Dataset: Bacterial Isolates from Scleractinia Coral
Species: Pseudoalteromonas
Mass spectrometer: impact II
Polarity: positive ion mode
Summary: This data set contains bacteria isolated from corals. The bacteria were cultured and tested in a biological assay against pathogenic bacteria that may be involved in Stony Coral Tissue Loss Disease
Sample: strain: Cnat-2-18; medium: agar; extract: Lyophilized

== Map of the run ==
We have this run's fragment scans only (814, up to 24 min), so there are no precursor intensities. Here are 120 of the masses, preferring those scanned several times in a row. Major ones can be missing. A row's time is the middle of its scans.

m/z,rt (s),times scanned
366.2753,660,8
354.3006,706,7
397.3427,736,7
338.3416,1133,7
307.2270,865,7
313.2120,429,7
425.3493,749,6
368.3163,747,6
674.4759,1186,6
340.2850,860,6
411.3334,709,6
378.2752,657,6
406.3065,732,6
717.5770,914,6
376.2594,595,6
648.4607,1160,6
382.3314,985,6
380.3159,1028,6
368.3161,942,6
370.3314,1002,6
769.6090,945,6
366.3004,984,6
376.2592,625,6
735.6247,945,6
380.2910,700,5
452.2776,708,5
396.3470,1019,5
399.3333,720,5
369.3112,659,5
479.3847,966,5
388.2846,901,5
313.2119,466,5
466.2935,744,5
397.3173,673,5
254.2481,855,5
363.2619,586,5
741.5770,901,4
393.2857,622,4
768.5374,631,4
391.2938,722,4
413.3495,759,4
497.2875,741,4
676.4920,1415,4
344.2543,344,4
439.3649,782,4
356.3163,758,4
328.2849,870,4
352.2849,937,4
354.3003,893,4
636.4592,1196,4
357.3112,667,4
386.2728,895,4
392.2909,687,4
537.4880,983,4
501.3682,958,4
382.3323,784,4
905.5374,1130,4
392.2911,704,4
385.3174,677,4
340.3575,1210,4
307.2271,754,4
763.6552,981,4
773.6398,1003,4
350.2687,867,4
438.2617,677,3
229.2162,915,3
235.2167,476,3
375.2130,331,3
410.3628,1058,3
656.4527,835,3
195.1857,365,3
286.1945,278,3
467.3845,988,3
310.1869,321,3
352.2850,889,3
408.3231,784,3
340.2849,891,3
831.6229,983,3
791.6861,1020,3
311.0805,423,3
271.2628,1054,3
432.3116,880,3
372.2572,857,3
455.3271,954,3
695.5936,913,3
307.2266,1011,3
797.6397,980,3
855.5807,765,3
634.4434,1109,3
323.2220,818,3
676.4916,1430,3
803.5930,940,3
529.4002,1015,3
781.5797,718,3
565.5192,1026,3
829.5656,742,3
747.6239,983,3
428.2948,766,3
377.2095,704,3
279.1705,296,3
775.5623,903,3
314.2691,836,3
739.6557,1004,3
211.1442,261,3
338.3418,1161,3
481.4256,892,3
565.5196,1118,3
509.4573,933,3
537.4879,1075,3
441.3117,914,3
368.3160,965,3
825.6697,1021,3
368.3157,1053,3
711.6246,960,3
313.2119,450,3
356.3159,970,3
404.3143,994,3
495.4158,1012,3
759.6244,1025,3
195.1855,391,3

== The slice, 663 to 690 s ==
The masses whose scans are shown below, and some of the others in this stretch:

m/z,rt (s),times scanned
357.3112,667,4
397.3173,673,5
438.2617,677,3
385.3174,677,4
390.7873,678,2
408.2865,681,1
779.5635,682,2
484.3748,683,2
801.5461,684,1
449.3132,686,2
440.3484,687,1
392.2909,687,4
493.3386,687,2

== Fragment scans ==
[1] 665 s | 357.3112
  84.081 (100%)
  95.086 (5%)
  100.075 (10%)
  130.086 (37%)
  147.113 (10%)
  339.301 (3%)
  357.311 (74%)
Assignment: Ion C20H41N2O3+, likely [M+H]+ of C20H40N2O3; structure open. Estimated probability 0.98. Class: Carboxylic acids and derivatives.
Annotated peaks: 84.081 C5H10N+ | 95.086 C7H11+ | 100.075 C5H10NO+ | 130.086 C6H12NO2+ | 147.113 C6H15N2O2+ | 357.311 precursor
Ranked candidates for C20H40N2O3 [M+H]+: N6-myristoyl lysine, CCCCCCCCCCCCCC(=O)NCCCCC(N)C(=O)O, p=0.13 | Lys-C14:0, CCCCCCCCCCCCCC(=O)NC(CCCCN)C(=O)O, p=0.13 | other, p=0.74

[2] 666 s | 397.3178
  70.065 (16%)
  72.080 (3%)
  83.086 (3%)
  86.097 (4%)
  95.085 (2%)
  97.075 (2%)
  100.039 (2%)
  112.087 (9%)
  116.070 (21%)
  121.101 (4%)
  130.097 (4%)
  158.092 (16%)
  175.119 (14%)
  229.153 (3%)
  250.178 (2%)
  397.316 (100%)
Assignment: Ion C21H41N4O3+, likely [M+H]+ of C21H40N4O3; structure open. Estimated probability 0.89. Class: Carboxylic acids and derivatives.
Annotated peaks: 70.065 C4H8N+ | 72.080 C4H10N+ | 83.086 C6H11+ | 86.097 C5H12N+ | 95.085 C7H11+ | 97.075 C5H9N2+ | 100.039 C4H6NO2+ | 112.087 C5H10N3+ | 116.070 C5H10NO2+ | 121.101 C9H13+ | 130.097 C5H12N3O+ | 158.092 C6H12N3O2+ | 175.119 C6H15N4O2+ | 229.153 C11H21N2O3+ (loss of C10H20N2) | 397.316 precursor

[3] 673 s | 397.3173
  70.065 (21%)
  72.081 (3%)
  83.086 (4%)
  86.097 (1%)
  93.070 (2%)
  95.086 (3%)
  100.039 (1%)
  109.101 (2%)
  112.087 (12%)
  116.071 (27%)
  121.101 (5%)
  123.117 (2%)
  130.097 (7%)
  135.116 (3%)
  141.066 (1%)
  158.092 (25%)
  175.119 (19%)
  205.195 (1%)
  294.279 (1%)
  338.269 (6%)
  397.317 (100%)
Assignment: Ion C21H41N4O3+, likely [M+H]+ of C21H40N4O3; structure open. Estimated probability 0.89.
Annotated peaks: 70.065 C4H8N+ | 72.081 C4H10N+ | 83.086 C6H11+ | 86.097 C5H12N+ | 93.070 C7H9+ | 95.086 C7H11+ | 109.101 C8H13+ | 112.087 C5H10N3+ | 116.071 C5H10NO2+ | 121.101 C9H13+ | 123.117 C9H15+ | 130.097 C5H12N3O+ | 135.116 C10H15+ | 141.066 C6H9N2O2+ | 158.092 C6H12N3O2+ | 175.119 C6H15N4O2+ | 294.279 C19H36NO+ (loss of C2H5N3O2) | 338.269 C20H36NO3+ (loss of CH5N3) | 397.317 precursor

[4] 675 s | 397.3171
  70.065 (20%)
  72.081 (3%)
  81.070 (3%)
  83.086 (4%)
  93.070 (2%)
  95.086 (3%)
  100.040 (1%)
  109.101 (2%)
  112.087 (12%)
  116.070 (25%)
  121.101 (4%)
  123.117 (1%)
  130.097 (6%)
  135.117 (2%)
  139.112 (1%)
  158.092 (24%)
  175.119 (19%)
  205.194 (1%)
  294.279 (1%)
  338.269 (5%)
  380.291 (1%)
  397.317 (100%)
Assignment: Ion C21H41N4O3+, likely [M+H]+ of C21H40N4O3; structure open. Estimated probability 0.88. Class: Carboxylic acids and derivatives.
Annotated peaks: 70.065 C4H8N+ | 72.081 C4H10N+ | 81.070 C6H9+ | 83.086 C6H11+ | 93.070 C7H9+ | 95.086 C7H11+ | 109.101 C8H13+ | 112.087 C5H10N3+ | 116.070 C5H10NO2+ | 121.101 C9H13+ | 123.117 C9H15+ | 130.097 C5H12N3O+ | 135.117 C10H15+ | 139.112 C9H15O+ | 158.092 C6H12N3O2+ | 175.119 C6H15N4O2+ | 338.269 C20H36NO3+ (loss of CH5N3) | 380.291 C21H38N3O3+ (loss of NH3) | 397.317 precursor

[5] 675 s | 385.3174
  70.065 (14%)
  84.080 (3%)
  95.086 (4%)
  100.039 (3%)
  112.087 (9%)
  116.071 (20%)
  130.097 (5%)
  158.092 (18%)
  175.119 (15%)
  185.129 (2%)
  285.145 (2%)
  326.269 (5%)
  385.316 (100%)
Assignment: Ion C20H41N4O3+, likely [M+H]+ of C20H40N4O3; structure open. Estimated probability 0.95.
Annotated peaks: 70.065 C4H8N+ | 84.080 C5H10N+ | 95.086 C7H11+ | 100.039 C4H6NO2+ | 112.087 C5H10N3+ | 116.071 C5H10NO2+ | 130.097 C5H12N3O+ | 158.092 C6H12N3O2+ | 175.119 C6H15N4O2+ | 185.129 C9H17N2O2+ | 326.269 C19H36NO3+ (loss of CH5N3) | 385.316 precursor
Ranked candidates for C20H40N4O3 [M+H]+: C14:0 N-Acyl Arginine, CCCCCCCCCCCCCC(=O)NC(CCCN=C(N)N)C(=O)O, p=0.27 | other, p=0.73

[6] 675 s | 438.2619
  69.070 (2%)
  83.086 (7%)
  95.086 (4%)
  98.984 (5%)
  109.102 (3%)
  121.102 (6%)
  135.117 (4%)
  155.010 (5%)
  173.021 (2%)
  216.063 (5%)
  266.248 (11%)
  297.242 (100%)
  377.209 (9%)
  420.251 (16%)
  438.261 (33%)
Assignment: Lipid: LPE 15:1 (C20H40NO7P, [M+H]+).
Annotated peaks: 83.086 C6H11+ | 95.086 C7H11+ | 98.984 H4O4P+ | 121.102 C9H13+ | 155.010 C3H8O5P+ | 216.063 C5H15NO6P+ | 266.248 C17H32NO+ (loss of C3H9O6P) | 297.242 C18H33O3+ (loss of C2H8NO4P) | 377.209 C18H34O6P+ (loss of C2H7NO) | 420.251 C20H39NO6P+ (loss of H2O) | 438.261 precursor

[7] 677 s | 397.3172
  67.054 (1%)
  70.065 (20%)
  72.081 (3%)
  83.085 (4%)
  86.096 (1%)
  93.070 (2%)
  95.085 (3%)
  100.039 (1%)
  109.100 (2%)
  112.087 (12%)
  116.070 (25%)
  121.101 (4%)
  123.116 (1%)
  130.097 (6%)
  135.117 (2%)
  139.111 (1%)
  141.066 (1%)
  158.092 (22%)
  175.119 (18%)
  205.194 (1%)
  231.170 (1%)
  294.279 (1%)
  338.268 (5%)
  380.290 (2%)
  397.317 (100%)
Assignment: Ion C21H41N4O3+, likely [M+H]+ of C21H40N4O3; structure open. Estimated probability 0.89. Class: Carboxylic acids and derivatives.
Annotated peaks: 70.065 C4H8N+ | 72.081 C4H10N+ | 83.085 C6H11+ | 86.096 C5H12N+ | 93.070 C7H9+ | 95.085 C7H11+ | 100.039 C4H6NO2+ | 109.100 C8H13+ | 112.087 C5H10N3+ | 116.070 C5H10NO2+ | 121.101 C9H13+ | 123.116 C9H15+ | 130.097 C5H12N3O+ | 135.117 C10H15+ | 141.066 C6H9N2O2+ | 158.092 C6H12N3O2+ | 175.119 C6H15N4O2+ | 338.268 C20H36NO3+ (loss of CH5N3) | 380.290 C21H38N3O3+ (loss of NH3) | 397.317 precursor

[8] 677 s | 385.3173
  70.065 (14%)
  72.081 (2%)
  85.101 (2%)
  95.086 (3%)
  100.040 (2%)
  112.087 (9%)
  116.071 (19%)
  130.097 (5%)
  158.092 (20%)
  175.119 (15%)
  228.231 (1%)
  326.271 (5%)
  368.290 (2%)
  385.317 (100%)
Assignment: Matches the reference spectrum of C14:0 N-Acyl Arginine. Formula C20H40N4O3, ion [M+H]+, structure CCCCCCCCCCCCCC(=O)NC(CCCN=C(N)N)C(=O)O. The spectrum does not place double bonds or branches.
Annotated peaks: 70.065 C4H8N+ | 72.081 C4H10N+ | 95.086 C7H11+ | 112.087 C5H10N3+ | 116.071 C5H10NO2+ | 130.097 C5H12N3O+ | 158.092 C6H12N3O2+ | 175.119 C6H15N4O2+ | 326.271 C19H36NO3+ (loss of CH5N3) | 368.290 C20H38N3O3+ (loss of NH3) | 385.317 precursor

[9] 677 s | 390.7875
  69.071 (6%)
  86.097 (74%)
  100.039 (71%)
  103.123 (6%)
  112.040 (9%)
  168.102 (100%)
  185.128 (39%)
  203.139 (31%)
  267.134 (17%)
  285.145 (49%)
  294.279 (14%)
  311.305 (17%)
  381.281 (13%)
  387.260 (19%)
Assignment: Fragments with one fitting formula: 112.040 C5H6NO2+, 103.123 C5H15N2+, 100.039 C4H6NO2+, 86.097 C5H12N+, 69.071 C5H9+. Often a marker: 86.097 (leucine or isoleucine immonium); isomers are possible.

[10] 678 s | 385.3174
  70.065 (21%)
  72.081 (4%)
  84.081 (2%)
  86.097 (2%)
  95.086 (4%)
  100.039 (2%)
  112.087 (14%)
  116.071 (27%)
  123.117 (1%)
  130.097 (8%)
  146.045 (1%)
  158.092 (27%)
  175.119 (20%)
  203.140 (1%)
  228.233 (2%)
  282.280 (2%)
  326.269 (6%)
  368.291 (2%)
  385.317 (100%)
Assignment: Ion C20H41N4O3+, likely [M+H]+ of C20H40N4O3; structure open. Estimated probability 0.96. Class: Carboxylic acids and derivatives.
Annotated peaks: 70.065 C4H8N+ | 72.081 C4H10N+ | 84.081 C5H10N+ | 86.097 C5H12N+ | 95.086 C7H11+ | 100.039 C4H6NO2+ | 112.087 C5H10N3+ | 116.071 C5H10NO2+ | 123.117 C9H15+ | 130.097 C5H12N3O+ | 158.092 C6H12N3O2+ | 175.119 C6H15N4O2+ | 228.233 C14H30NO+ (loss of C6H11N3O2) | 282.280 C18H36NO+ (loss of C2H5N3O2) | 326.269 C19H36NO3+ (loss of CH5N3) | 368.291 C20H38N3O3+ (loss of NH3) | 385.317 precursor
Ranked candidates for C20H40N4O3 [M+H]+: C14:0 N-Acyl Arginine, CCCCCCCCCCCCCC(=O)NC(CCCN=C(N)N)C(=O)O, p=0.27 | other, p=0.73

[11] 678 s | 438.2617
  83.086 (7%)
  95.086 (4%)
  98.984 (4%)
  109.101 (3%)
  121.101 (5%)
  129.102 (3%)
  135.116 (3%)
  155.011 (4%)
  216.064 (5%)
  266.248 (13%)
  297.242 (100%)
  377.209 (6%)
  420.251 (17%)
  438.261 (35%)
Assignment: LPE 15:1, C20H40NO7P, [M+H]+; lysophosphatidylethanolamine by its class-specific fragments.
Annotated peaks: 83.086 C6H11+ | 98.984 H4O4P+ | 121.101 C9H13+ | 216.064 C5H15NO6P+ | 266.248 C17H32NO+ (loss of C3H9O6P) | 297.242 C18H33O3+ (loss of C2H8NO4P) | 377.209 C18H34O6P+ (loss of C2H7NO) | 420.251 C20H39NO6P+ (loss of H2O) | 438.261 precursor

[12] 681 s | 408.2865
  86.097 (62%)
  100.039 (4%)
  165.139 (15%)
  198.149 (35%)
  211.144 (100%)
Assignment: Candidate ion formulas, none certain: C22H38N3O4+ 0.75. Top candidate: [M+H]+ of C22H37N3O4. Under C22H38N3O4+: assigned ions: 211.144 C11H19N2O2+, 198.149 C11H20NO2+, 165.139 C10H17N2+, 86.097 C5H12N+.

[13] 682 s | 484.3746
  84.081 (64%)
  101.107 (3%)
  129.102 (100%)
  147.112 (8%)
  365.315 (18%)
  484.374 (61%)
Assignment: Ion C26H50N3O5+, likely [M+H]+ of C26H49N3O5; structure open. Estimated probability 0.96. Class: Carboxylic acids and derivatives.
Annotated peaks: 84.081 C5H10N+ | 129.102 C6H13N2O+ | 147.112 C6H15N2O2+ | 365.315 C22H41N2O2+ (loss of C4H9NO3) | 484.374 precursor
Ranked candidates for C26H49N3O5 [M+H]+: CCCCCCC=CCCCCCCCC(=O)NC(CCCCN)C(=O)NC(C(=O)O)C(C)O (in silico), p=0.14 | CCCCCCC=CCCCCCCCC(=O)NC(C(=O)NC(CCCCN)C(=O)O)C(C)O (in silico), p=0.04 | other, p=0.82

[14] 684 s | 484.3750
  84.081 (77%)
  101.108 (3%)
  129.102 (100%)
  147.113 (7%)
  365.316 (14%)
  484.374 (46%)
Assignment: Ion C26H50N3O5+, likely [M+H]+ of C26H49N3O5; structure open. Estimated probability 0.96. Class: Carboxylic acids and derivatives.
Annotated peaks: 84.081 C5H10N+ | 129.102 C6H13N2O+ | 147.113 C6H15N2O2+ | 365.316 C22H41N2O2+ (loss of C4H9NO3) | 484.374 precursor
Ranked candidates for C26H49N3O5 [M+H]+: CCCCCCC=CCCCCCCCC(=O)NC(CCCCN)C(=O)NC(C(=O)O)C(C)O (in silico), p=0.14 | CCCCCCC=CCCCCCCCC(=O)NC(C(=O)NC(CCCCN)C(=O)O)C(C)O (in silico), p=0.04 | other, p=0.82

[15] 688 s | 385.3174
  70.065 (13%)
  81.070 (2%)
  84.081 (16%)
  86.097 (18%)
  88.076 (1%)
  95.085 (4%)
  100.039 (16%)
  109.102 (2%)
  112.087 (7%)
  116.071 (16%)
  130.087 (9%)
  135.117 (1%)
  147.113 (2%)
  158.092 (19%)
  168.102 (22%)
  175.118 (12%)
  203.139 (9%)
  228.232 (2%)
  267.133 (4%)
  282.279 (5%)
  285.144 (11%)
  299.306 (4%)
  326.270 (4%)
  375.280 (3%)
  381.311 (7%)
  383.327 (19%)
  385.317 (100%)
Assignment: Ion C20H41N4O3+, likely [M+H]+ of C20H40N4O3; structure open. Estimated probability 0.95. Class: Carboxylic acids and derivatives.
Annotated peaks: 70.065 C4H8N+ | 81.070 C6H9+ | 84.081 C5H10N+ | 86.097 C5H12N+ | 88.076 C4H10NO+ | 95.085 C7H11+ | 100.039 C4H6NO2+ | 109.102 C8H13+ | 112.087 C5H10N3+ | 116.071 C5H10NO2+ | 130.087 C6H12NO2+ | 147.113 C6H15N2O2+ | 158.092 C6H12N3O2+ | 168.102 C9H14NO2+ | 175.118 C6H15N4O2+ | 203.139 C9H19N2O3+ (loss of C11H22N2) | 228.232 C14H30NO+ (loss of C6H11N3O2) | 282.279 C18H36NO+ (loss of C2H5N3O2) | 299.306 C18H39N2O+ (loss of C2H2N2O2) | 326.270 C19H36NO3+ (loss of CH5N3) | 385.317 precursor
Ranked candidates for C20H40N4O3 [M+H]+: C14:0 N-Acyl Arginine, CCCCCCCCCCCCCC(=O)NC(CCCN=C(N)N)C(=O)O, p=0.27 | other, p=0.73

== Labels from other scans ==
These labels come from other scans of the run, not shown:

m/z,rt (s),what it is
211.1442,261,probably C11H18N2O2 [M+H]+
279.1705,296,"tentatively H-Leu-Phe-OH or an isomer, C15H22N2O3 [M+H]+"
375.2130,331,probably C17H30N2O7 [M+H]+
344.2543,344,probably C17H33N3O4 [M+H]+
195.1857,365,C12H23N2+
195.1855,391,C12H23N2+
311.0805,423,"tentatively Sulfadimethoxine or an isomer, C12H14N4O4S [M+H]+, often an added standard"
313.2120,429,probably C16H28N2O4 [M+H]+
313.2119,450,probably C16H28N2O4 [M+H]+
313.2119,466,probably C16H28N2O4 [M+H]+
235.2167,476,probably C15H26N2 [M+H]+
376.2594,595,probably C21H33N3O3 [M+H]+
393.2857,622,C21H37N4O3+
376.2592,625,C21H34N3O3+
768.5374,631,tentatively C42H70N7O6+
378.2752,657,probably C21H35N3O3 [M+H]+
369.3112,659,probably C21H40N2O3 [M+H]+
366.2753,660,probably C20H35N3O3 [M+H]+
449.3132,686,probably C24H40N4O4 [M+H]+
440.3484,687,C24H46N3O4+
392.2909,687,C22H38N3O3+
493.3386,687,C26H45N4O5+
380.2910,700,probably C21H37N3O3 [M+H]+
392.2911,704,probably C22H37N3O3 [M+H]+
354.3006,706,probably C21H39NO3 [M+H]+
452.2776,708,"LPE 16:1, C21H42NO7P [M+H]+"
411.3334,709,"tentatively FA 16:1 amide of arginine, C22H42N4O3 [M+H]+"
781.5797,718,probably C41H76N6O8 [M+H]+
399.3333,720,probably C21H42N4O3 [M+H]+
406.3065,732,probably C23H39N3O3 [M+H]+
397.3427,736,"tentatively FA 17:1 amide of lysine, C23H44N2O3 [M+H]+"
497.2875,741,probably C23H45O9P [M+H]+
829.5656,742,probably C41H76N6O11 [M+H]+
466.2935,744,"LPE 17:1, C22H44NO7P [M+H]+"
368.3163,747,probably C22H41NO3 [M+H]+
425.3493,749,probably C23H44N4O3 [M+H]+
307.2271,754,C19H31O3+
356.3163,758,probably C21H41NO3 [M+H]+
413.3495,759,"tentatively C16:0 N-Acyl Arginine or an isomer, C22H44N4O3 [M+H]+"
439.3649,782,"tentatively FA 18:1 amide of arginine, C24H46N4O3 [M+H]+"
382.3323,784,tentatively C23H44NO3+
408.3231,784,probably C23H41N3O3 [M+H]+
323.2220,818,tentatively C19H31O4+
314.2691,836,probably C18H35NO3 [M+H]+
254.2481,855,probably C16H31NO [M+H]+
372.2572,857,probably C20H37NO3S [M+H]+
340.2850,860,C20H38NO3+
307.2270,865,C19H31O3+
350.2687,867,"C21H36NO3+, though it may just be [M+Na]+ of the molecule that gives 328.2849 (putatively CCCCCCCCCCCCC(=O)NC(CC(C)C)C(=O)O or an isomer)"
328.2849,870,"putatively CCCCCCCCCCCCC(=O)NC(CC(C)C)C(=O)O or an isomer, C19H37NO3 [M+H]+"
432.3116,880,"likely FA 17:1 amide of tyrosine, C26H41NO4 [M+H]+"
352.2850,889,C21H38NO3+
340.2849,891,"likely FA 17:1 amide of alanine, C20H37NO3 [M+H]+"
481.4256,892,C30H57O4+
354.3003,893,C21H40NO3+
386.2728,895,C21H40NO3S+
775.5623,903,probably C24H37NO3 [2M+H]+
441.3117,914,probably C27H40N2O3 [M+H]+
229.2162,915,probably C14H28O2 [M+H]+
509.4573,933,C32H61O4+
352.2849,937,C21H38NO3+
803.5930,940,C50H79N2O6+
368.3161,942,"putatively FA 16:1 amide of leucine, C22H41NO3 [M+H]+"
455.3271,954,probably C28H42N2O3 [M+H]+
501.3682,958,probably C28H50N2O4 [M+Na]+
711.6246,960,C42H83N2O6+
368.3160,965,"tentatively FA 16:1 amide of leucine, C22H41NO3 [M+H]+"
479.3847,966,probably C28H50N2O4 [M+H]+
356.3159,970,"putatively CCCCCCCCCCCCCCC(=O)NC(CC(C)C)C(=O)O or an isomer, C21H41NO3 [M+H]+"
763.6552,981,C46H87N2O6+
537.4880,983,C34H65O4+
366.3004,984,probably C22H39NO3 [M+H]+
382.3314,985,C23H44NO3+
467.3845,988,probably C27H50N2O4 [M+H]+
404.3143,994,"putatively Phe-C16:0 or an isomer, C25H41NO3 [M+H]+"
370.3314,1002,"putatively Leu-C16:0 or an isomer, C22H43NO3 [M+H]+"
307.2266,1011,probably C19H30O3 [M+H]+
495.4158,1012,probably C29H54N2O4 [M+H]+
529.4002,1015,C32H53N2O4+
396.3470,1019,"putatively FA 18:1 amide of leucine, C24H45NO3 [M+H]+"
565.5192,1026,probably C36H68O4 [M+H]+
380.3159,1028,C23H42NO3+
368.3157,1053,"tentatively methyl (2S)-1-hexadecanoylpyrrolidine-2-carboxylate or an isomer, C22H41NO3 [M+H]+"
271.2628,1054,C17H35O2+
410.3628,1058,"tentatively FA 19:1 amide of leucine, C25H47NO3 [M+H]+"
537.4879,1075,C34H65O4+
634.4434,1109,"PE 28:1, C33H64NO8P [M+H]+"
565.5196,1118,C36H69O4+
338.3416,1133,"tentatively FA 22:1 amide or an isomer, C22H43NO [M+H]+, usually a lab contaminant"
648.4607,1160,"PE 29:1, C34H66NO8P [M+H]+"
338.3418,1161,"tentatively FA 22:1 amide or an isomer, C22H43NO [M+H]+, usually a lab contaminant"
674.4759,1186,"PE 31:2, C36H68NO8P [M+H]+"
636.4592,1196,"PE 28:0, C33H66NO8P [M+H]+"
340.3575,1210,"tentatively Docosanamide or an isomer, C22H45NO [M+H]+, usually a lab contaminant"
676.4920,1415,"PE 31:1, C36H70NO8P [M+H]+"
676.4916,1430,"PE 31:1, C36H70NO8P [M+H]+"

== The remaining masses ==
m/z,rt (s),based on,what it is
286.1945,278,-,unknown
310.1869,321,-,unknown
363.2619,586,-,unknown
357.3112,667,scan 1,probably C20H40N2O3 [M+H]+
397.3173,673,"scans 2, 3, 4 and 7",probably C21H40N4O3 [M+H]+
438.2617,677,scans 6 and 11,"LPE 15:1, C20H40NO7P [M+H]+"
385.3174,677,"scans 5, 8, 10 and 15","putatively C14:0 N-Acyl Arginine or an isomer, C20H40N4O3 [M+H]+"
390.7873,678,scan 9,unknown
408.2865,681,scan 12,unknown
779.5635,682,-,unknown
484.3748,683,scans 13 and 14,probably C26H49N3O5 [M+H]+
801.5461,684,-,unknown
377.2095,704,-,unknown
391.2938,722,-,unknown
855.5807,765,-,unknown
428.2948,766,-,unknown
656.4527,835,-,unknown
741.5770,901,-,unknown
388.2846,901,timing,probably [M+H]+ of the molecule that gives 775.5623 (C24H37NO3)
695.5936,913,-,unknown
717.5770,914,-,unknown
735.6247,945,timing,probably [2M+H]+ of the molecule that gives 368.3161 (putatively FA 16:1 amide of leucine)
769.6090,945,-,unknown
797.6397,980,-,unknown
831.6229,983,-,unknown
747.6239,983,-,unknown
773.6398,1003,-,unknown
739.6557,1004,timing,probably [2M+H]+ of the molecule that gives 370.3314 (putatively Leu-C16:0 or an isomer)
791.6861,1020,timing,probably [2M+H]+ of the molecule that gives 396.3470 (putatively FA 18:1 amide of leucine)
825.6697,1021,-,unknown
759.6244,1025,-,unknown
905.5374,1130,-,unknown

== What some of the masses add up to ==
- At 903 s, 2 masses probably come from one molecule, C24H37NO3: 775.5623 [2M+H]+ and 388.2846 [M+H]+.
- At 942 s, 2 masses probably come from one molecule, putatively FA 16:1 amide of leucine (C22H41NO3): 368.3161 [M+H]+ and 735.6247 [2M+H]+.
- At 1002 s, 2 masses probably come from one molecule, putatively Leu-C16:0 or an isomer (C22H43NO3): 370.3314 [M+H]+ and 739.6557 [2M+H]+.
- At 1019 s, 2 masses probably come from one molecule, putatively FA 18:1 amide of leucine (C24H45NO3): 396.3470 [M+H]+ and 791.6861 [2M+H]+.